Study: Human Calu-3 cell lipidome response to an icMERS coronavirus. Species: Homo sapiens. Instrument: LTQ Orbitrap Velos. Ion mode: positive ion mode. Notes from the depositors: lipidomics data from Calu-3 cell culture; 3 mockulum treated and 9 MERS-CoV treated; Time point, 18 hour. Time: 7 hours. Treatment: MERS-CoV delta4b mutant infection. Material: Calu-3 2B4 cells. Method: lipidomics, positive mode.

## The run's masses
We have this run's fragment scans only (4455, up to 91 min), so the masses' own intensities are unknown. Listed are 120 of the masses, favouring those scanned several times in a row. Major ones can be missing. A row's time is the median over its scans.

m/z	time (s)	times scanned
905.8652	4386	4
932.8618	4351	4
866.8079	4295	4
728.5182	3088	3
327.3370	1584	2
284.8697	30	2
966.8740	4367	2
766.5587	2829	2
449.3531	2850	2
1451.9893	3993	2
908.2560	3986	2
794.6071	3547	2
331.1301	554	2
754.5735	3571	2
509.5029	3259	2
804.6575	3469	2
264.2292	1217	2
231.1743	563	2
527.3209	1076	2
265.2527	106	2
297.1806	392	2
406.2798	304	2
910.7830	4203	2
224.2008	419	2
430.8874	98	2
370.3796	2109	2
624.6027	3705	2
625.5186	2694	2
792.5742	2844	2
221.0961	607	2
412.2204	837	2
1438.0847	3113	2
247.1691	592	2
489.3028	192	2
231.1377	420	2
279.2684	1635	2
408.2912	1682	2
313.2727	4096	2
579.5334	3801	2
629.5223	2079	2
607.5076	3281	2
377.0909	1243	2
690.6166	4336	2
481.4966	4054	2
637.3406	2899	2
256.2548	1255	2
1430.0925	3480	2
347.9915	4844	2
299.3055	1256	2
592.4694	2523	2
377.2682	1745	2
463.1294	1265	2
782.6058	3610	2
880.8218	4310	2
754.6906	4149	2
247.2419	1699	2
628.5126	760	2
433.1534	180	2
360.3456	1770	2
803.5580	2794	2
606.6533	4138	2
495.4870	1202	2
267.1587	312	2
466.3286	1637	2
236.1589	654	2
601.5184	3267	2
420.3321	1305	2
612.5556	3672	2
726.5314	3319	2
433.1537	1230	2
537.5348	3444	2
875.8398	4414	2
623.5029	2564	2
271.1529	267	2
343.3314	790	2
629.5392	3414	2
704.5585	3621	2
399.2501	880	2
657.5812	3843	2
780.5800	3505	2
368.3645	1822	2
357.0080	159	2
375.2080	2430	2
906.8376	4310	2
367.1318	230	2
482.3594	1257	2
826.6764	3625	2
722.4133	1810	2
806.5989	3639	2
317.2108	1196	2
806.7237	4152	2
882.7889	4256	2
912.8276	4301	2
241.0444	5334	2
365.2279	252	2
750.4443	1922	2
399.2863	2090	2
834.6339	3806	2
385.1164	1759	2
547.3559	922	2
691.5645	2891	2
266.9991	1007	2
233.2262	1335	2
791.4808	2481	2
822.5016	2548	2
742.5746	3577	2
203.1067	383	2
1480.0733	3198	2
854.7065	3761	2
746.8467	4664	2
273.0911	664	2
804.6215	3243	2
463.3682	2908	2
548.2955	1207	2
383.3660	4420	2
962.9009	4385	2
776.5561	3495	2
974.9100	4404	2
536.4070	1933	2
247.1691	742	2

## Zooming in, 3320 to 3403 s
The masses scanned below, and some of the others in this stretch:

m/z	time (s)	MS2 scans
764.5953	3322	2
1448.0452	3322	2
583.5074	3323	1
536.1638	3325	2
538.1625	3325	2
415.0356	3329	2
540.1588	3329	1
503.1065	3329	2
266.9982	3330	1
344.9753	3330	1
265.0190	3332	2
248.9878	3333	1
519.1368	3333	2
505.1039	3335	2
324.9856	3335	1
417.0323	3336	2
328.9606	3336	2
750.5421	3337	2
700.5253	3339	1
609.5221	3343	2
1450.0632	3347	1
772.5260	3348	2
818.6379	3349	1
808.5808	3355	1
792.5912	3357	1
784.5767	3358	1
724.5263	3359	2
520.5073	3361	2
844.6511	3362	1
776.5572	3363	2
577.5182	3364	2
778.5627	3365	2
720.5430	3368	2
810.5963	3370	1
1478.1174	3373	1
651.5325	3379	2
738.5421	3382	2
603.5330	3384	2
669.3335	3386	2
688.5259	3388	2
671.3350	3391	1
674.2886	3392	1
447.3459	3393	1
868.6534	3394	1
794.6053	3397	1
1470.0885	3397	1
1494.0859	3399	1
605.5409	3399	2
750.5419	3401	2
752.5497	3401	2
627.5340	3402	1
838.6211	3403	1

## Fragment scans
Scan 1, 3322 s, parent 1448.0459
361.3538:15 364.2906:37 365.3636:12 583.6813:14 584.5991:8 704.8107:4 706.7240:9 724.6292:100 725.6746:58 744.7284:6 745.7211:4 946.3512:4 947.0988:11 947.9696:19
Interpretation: Tentative composition C82H149N2O14P2+. This ion alone may not settle the call. Much of the strong signal is not assigned to this ion.

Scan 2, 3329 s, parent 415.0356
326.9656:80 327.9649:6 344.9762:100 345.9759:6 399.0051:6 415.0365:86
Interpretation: Likely inorganic or metal-containing ion. (p = 0.80)

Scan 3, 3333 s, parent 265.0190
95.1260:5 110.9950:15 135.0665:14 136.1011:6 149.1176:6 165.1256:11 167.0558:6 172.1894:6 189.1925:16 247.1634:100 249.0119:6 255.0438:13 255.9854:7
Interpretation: Likely inorganic or metal-containing ion. A better scan would help confirm this. (p = 0.78)

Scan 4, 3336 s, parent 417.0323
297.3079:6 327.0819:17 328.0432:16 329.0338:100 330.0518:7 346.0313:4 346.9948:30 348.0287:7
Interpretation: Likely inorganic or metal-containing ion. A better scan would help confirm this. (p = 0.78)

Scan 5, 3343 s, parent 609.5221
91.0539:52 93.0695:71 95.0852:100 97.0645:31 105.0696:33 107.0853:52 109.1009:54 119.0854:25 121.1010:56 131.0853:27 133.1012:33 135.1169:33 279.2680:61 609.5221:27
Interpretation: Ranked ion formulas (unconfirmed): C41H69O3+ 0.77. Top candidate: [M+H]+ of C41H68O3. If C41H69O3+: fragments: 279.2680 C19H35O+, 135.1169 C10H15+, 133.1012 C10H13+, 131.0853 C10H11+, 121.1010 C9H13+, 119.0854 C9H11+, 109.1009 C8H13+, 107.0853 C8H11+, 105.0696 C8H9+, 97.0645 C6H9O+, 95.0852 C7H11+, 93.0695 C7H9+, 91.0539 C7H7+.

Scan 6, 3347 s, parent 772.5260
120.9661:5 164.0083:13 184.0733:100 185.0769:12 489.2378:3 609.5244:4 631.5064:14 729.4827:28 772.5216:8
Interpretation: Tentative composition C43H76NNaO7P+. (p = 0.76).
Peak assignments: 164.0083: C2H8NNaO4P+; 729.4827: C41H71NaO7P+ (loss of C2H5N); 772.5216: C43H76NNaO7P+ precursor

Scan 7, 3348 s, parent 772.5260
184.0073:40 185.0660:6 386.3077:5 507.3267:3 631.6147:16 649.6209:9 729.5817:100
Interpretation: Tentative composition C43H76NNaO7P+. A better scan would help confirm this. Much of the strong signal is not assigned to this ion.

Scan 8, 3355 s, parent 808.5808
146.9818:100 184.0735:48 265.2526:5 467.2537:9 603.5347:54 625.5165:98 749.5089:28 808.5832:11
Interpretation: A weak lead: PC 36:2, C44H84NO8P, [M+Na]+. A better scan would help confirm this. (p = 0.64).
Peak assignments: 146.9818: C2H5NaO4P+; 265.2526: C18H33O+; 467.2537: C23H41NaO6P+; 749.5089: C41H75NaO8P+ (loss of C3H9N); 808.5832: C44H84NNaO8P+ precursor

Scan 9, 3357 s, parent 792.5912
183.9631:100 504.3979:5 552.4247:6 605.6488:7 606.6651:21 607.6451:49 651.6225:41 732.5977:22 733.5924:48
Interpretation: A weak lead: PC 38:4, C46H84NO8P, [M+H-H2O]+. A better scan would help confirm this. (p = 0.66).
Peak assignments: 183.9631: C2H3NO7P+; 733.5924: C45H82O5P+ (loss of CHNO2)

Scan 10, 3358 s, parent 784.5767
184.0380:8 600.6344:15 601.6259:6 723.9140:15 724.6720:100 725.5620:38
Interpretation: Tentative composition C42H82NNaO8P+. What was isolated is the M+2 isotope of that ion.

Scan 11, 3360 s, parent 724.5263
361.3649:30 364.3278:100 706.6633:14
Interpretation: Tentative composition C41H75NO7P+. A better scan would help confirm this.

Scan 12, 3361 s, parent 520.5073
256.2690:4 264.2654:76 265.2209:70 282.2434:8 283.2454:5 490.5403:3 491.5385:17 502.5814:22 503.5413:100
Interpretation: Tentative composition C34H66NO2+. Much of the strong signal is not assigned to this ion.

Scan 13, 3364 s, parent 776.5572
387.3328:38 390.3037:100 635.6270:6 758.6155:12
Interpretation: Composition C45H79NO7P+; not identified further. (p = 0.96) Likely class: Glycerophospholipids. A better scan would help confirm this.

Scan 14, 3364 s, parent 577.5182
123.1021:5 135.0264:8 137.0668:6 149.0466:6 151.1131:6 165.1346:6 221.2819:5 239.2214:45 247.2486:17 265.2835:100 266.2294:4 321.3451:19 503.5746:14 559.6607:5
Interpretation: Tentative composition C37H69O4+. A better scan would help confirm this.

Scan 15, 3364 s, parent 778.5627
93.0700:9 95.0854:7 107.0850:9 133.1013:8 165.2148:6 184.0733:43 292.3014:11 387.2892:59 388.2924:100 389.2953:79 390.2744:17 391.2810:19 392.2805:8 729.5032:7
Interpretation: By mass alone: 133.1013 C10H13+, 107.0850 C8H11+, 95.0854 C7H11+, 93.0700 C7H9+.

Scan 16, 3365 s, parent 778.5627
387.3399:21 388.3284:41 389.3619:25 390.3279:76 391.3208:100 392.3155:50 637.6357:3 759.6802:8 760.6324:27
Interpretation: Tentative composition C45H79NO7P+. What was isolated is the M+2 isotope of that ion. (p = 0.68)

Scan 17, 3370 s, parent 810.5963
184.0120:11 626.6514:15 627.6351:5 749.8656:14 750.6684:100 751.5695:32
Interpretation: Tentative composition C46H85NO8P+. A better scan would help confirm this. Much of the strong signal is not assigned to this ion.

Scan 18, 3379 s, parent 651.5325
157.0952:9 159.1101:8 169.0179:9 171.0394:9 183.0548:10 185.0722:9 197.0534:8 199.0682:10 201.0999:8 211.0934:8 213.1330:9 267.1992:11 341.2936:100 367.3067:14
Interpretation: Composition C43H71O4+; not identified further. A better scan would help confirm this. Much of the strong signal is not assigned to this ion.

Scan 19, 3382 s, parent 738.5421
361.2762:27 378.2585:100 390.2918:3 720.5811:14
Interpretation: Tentative composition C42H77NO7P+.

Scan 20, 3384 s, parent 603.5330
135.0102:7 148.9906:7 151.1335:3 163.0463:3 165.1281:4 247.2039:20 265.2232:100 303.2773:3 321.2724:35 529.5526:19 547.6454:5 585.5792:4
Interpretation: Composition C39H71O4+; not identified further. A better scan would help confirm this.

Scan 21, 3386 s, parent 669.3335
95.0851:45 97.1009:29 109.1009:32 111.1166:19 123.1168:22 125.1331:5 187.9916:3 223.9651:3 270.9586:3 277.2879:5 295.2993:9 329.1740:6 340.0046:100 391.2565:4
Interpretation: By mass alone: 123.1168 C9H15+, 111.1166 C8H15+, 109.1009 C8H13+, 97.1009 C7H13+, 95.0851 C7H11+.

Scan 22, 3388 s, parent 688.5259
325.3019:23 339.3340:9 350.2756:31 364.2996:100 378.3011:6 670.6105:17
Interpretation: Ion C38H75NO7P+, likely [M+H]+ of C38H74NO7P; structure open. A better scan would help confirm this. (p = 0.93).
Peak assignments: 364.2996: C26H38N+; 378.3011: C23H40NO3+

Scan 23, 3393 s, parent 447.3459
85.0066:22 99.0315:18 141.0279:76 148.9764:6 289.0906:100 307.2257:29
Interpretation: Ion C28H47O4+, likely [M+H]+ of C28H46O4; structure open. Much of the strong signal is not assigned to this ion.

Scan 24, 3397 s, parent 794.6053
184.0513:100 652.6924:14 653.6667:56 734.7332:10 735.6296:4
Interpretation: A weak lead: PC 38:3, C46H86NO8P, [M+H-H2O]+. A better scan would help confirm this. (p = 0.67)

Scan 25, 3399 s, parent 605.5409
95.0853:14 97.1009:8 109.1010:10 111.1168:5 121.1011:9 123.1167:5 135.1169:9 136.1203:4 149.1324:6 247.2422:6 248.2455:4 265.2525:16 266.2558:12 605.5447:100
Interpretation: Tentative composition C39H71O4+.

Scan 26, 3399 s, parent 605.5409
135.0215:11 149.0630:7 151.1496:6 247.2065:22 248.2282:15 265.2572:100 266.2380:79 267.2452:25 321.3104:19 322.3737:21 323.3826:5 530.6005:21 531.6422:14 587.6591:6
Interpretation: Tentative composition C39H71O4+. What was isolated is the M+2 isotope of that ion.

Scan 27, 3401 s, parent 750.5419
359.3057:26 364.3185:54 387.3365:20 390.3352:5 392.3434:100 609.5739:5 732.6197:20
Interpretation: Composition C43H77NO7P+; not identified further. (p = 0.98). Likely class: Glycerophospholipids. A better scan would help confirm this.
Peak assignments: 390.3352: C25H44NO2+

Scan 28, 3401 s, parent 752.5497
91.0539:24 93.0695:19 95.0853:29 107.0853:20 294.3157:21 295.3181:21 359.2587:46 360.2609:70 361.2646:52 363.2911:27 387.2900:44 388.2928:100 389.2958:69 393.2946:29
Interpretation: By mass alone: 107.0853 C8H11+, 95.0853 C7H11+, 93.0695 C7H9+, 91.0539 C7H7+. Possible markers: 91.0539 (benzyl or tropylium).

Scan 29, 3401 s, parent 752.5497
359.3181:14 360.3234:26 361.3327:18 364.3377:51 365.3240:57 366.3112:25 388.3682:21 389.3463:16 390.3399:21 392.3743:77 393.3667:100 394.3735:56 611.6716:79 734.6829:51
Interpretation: Tentative composition C43H77NO7P+. What was isolated is the M+2 isotope of that ion.

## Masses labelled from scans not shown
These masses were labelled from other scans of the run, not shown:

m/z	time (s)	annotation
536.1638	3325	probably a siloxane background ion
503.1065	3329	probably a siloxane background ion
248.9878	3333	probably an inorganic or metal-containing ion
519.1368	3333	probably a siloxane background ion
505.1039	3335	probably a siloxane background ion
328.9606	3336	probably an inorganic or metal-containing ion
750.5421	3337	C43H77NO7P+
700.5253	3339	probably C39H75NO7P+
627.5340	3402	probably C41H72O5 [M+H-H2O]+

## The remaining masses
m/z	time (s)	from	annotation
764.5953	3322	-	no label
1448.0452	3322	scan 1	tentatively C82H149N2O14P2+ (the spectrum may be mixed)
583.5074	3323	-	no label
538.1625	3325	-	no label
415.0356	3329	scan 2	probably an inorganic or metal-containing ion
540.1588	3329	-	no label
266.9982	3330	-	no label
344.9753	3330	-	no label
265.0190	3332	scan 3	probably an inorganic or metal-containing ion
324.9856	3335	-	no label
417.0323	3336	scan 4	probably an inorganic or metal-containing ion
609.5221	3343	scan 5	no label
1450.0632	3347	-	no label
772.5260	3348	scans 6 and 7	tentatively C43H76NNaO7P+
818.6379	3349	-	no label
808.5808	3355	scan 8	tentatively PC 36:2, C44H84NO8P [M+Na]+
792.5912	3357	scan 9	tentatively PC 38:4, C46H84NO8P [M+H-H2O]+
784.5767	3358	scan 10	perhaps an isotope peak of C42H82NNaO8P+
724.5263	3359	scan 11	tentatively C41H75NO7P+
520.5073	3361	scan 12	tentatively C34H66NO2+ (the spectrum may be mixed)
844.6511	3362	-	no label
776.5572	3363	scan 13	probably C45H79NO7P+
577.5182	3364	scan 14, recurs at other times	tentatively C37H69O4+ (perhaps background, or a peak's tail)
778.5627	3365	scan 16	perhaps an isotope peak of C45H79NO7P+
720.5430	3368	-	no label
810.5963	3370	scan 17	tentatively C46H85NO8P+ (the spectrum may be mixed)
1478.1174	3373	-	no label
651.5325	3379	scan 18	probably C43H71O4+ (the spectrum may be mixed)
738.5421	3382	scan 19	tentatively C42H77NO7P+
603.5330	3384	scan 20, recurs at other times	probably C39H71O4+ (perhaps background, or a peak's tail)
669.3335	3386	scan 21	no label
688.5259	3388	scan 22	probably C38H74NO7P [M+H]+
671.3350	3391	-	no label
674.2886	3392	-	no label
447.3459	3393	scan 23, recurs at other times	probably C28H46O4 [M+H]+ (the spectrum may be mixed) (perhaps background, or a peak's tail)
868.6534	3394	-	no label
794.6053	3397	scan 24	tentatively PC 38:3, C46H86NO8P [M+H-H2O]+
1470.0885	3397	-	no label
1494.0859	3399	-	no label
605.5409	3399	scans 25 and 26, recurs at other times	perhaps an isotope peak of C39H71O4+ (perhaps background, or a peak's tail)
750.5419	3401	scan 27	probably C43H77NO7P+
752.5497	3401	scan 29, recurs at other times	perhaps an isotope peak of C43H77NO7P+ (perhaps background, or a peak's tail)
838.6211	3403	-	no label